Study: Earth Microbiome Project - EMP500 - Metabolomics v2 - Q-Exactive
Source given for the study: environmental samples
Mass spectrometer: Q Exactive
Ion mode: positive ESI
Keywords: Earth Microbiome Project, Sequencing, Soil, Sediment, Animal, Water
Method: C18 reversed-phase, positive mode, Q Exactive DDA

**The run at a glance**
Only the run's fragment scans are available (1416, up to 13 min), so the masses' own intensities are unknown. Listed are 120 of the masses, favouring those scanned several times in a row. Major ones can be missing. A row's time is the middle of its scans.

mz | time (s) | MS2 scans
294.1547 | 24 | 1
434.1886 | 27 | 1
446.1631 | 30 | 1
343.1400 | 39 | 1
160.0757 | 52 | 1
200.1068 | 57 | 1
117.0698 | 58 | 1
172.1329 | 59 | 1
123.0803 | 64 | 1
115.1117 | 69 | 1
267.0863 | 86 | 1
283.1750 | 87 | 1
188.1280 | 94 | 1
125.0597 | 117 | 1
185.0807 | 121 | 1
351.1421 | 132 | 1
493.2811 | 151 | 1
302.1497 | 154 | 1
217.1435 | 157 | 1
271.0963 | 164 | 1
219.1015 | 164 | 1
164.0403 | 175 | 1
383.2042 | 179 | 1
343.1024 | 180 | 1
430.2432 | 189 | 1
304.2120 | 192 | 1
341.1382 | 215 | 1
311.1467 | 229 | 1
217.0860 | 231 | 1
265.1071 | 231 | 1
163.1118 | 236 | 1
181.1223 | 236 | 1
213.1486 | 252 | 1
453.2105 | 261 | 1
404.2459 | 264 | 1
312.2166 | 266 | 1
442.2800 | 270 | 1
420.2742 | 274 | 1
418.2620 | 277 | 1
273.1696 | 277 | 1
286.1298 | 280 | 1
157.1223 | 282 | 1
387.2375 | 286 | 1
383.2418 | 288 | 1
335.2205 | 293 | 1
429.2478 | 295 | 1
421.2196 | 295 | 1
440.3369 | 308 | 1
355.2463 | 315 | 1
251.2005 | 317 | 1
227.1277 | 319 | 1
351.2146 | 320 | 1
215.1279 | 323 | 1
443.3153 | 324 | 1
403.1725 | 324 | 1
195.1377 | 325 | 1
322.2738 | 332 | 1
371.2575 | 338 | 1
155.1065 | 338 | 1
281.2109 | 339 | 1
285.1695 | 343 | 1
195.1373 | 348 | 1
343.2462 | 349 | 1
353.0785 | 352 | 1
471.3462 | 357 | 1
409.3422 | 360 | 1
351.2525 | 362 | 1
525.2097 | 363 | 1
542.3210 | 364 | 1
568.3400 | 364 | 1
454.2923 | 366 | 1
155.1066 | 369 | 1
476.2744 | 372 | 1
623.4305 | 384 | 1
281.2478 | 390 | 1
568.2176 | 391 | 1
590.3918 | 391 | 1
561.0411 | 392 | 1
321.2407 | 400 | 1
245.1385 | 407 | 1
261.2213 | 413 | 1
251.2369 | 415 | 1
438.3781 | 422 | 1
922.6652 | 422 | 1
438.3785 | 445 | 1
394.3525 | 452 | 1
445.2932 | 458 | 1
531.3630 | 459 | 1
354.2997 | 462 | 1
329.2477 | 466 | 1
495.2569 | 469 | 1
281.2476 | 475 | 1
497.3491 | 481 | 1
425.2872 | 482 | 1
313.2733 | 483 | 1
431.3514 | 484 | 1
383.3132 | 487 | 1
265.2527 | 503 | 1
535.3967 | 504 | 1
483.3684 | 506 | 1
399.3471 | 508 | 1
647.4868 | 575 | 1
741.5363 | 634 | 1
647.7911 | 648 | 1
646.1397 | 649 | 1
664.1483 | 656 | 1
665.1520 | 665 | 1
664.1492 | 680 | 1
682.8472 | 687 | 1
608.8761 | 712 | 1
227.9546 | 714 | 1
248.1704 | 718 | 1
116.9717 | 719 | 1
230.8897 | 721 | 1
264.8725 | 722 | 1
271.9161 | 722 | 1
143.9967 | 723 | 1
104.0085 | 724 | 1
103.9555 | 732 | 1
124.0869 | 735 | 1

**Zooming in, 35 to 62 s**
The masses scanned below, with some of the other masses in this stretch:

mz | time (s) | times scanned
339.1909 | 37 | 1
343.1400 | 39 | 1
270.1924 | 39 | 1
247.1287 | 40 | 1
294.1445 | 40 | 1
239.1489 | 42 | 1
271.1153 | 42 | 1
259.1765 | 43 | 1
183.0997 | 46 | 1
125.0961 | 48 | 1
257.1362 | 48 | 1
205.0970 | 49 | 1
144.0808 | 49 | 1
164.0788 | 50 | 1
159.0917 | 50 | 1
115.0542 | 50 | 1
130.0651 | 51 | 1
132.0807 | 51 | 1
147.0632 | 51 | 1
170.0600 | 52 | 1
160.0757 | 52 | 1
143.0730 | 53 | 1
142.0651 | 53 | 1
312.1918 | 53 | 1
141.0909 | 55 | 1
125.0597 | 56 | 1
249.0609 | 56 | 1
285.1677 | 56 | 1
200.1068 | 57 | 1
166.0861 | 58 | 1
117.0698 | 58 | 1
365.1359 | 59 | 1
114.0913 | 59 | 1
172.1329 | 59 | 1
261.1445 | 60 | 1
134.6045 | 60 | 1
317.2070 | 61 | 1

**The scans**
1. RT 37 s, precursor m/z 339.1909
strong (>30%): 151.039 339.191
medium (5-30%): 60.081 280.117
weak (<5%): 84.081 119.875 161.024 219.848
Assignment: Ranked ion formulas (unconfirmed): C17H27N2O5+, score 0.64. The first would be C17H26N2O5 as [M+H]+. Assuming C17H27N2O5+: peaks explained: 280.117 C14H18NO5+, 151.039 C8H7O3+.

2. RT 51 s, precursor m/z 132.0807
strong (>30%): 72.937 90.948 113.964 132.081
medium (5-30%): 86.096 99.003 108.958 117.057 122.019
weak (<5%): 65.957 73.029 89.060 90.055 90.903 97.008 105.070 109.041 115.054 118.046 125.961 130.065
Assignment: Peaks explained: 115.054 C9H7+, 105.070 C8H9+. Ion formula probably C9H10N+. May be an in-source fragment. Much of the strong signal is not assigned to this ion.

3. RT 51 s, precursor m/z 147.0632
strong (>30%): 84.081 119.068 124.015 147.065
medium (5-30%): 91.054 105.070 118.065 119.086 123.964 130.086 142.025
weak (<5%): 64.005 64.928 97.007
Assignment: Losses from the precursor: CO to 119.068. Ion formula probably C9H8NO+. What was isolated is the M+1 isotope of that ion.

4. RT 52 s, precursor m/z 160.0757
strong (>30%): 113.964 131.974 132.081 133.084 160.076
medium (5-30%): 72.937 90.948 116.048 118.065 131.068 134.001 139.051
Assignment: Losses from the precursor: CO to 132.081, C2H2O to 118.065. Fragments: 132.081 C9H10N+, 118.065 C8H8N+. [M+H]+ of C10H9NO, probably Indole-3-acetaldehyde, O=CCc1c[nH]c2ccccc12.

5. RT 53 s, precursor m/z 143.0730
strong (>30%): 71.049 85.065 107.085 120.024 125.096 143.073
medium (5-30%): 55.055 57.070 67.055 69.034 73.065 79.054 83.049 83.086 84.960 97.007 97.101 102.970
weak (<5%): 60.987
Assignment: Unknown.

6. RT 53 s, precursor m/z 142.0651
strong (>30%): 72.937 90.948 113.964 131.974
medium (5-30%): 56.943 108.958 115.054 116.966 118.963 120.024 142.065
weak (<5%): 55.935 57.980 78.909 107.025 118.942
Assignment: Losses from the precursor: HCN to 115.054. Composition C10H8N+; not identified further. May be an in-source fragment. Much of the strong signal is not assigned to this ion.

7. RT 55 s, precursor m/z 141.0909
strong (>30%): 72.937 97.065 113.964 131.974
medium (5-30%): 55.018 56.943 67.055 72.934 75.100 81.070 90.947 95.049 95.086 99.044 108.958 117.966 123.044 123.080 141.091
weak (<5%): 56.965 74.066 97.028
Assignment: Losses from the precursor: CH2O2 to 95.086, C2H6O to 95.049. Fragment formulas: 97.065 C6H9O+, 95.086 C7H11+, 95.049 C6H7O+, 81.070 C6H9+, 67.055 C5H7+, 55.018 C3H3O+. Composition C8H13O2+; not identified further. Much of the strong signal is not assigned to this ion.

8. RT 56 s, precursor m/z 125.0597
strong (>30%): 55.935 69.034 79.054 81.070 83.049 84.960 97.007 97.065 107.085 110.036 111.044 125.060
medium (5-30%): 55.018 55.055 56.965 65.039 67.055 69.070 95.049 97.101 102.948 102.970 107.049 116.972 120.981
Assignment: Losses from the precursor: CO to 97.065, C2H2O to 83.049, CO2 to 81.070, CH2O2 to 79.054. Peaks explained: 111.044 C6H7O2+, 97.065 C6H9O+, 79.054 C6H7+, 69.034 C4H5O+. Composition C7H9O2+; not identified further. Likely class: Phenols.
Candidates for C7H8O2 [M+H]+, with the chance of each:
0.17 Guaiacol, COc1ccccc1O
0.05 4-Methylcatechol, Cc1ccc(O)c(O)c1
0.04 Methylhydroquinone, Cc1cc(O)ccc1O
0.04 4-Methoxyphenol, COc1ccc(O)cc1
0.03 3-methylcatechol, Cc1cccc(O)c1O
0.67 not listed

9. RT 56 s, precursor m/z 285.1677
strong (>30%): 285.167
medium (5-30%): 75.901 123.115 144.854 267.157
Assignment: Losses from the precursor: H2O to 267.157, C6H10O5 to 123.115. Ion formula probably C13H26NaO5+. A better scan would help confirm this.

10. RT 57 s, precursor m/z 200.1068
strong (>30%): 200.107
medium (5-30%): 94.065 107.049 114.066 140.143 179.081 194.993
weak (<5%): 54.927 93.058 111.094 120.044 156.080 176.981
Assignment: Assigned ions: 156.080 C11H10N+, 120.044 C7H6NO+, 107.049 C7H7O+, 94.065 C6H8N+. Composition C13H14NO+; not identified further.

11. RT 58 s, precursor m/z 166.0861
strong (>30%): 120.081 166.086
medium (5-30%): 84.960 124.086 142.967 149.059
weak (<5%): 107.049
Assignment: Losses from the precursor: CH2O2 to 120.081. Fragment formulas: 149.059 C9H9O2+, 120.081 C8H10N+, 107.049 C7H7O+. [M+H]+ of C9H11NO2, probably Phenylalanine, NC(Cc1ccccc1)C(=O)O. Likely class: Carboxylic acids and derivatives.
Candidates for C9H11NO2 [M+H]+, with the chance of each:
0.89 Phenylalanine, NC(Cc1ccccc1)C(=O)O
0.11 not listed

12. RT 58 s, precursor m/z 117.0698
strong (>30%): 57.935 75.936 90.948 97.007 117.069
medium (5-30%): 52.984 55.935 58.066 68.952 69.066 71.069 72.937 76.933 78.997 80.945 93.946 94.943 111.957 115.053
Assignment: Ion formula probably C9H9+. May be an in-source fragment. Much of the strong signal is not assigned to this ion.

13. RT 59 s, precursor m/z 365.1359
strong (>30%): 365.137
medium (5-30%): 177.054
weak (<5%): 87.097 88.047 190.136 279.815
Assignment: Ion formula probably C20H22NaO5+.

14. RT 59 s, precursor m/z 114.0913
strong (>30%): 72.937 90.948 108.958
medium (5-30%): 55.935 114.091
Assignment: Ion formula probably C6H12NO+. Much of the strong signal is not assigned to this ion.

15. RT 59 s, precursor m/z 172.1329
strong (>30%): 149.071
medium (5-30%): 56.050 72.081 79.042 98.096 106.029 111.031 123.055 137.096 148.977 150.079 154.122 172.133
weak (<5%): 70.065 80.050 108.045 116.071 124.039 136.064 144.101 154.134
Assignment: Losses from the precursor: H2O to 154.122. Assigned ions: 154.122 C9H16NO+, 137.096 C9H13O+, 98.096 C6H12N+. Ion formula probably C9H18NO2+. Much of the strong signal is not assigned to this ion.

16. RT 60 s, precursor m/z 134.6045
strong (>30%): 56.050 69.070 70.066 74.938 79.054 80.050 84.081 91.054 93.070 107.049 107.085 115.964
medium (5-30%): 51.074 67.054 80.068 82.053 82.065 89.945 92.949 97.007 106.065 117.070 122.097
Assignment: No annotation.

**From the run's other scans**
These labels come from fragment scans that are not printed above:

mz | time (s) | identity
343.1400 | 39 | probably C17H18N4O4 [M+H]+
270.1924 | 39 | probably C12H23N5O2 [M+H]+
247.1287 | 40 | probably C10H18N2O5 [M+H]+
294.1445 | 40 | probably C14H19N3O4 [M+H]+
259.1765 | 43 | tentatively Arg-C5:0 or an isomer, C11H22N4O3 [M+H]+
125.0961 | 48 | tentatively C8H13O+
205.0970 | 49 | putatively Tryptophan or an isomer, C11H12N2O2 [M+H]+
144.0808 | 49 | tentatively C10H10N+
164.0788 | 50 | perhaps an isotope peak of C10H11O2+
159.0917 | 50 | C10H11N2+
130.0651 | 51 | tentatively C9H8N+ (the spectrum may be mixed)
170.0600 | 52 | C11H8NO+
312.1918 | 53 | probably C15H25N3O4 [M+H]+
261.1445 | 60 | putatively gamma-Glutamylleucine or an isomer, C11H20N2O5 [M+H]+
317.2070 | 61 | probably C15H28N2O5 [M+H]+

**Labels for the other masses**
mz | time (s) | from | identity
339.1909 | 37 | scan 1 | unknown
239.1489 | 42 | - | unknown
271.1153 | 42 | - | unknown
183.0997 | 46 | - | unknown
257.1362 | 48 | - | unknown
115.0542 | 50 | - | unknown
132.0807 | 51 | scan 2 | tentatively C9H10N+ (the spectrum may be mixed)
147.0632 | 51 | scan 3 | perhaps an isotope peak of C9H8NO+
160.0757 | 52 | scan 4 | likely Indole-3-acetaldehyde, C10H9NO [M+H]+
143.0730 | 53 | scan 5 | unknown
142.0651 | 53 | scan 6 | probably C10H8N+ (the spectrum may be mixed)
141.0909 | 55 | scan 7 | probably C8H13O2+ (the spectrum may be mixed)
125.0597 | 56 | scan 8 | C7H9O2+
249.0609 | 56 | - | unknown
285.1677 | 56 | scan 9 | tentatively C13H26NaO5+
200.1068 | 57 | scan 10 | probably C13H14NO+
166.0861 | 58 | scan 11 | likely Phenylalanine, C9H11NO2 [M+H]+
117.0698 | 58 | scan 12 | tentatively C9H9+ (the spectrum may be mixed)
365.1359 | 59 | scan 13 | tentatively C20H22NaO5+
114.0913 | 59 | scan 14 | tentatively C6H12NO+ (the spectrum may be mixed)
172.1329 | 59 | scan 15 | tentatively C9H18NO2+ (the spectrum may be mixed)
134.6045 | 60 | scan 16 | unknown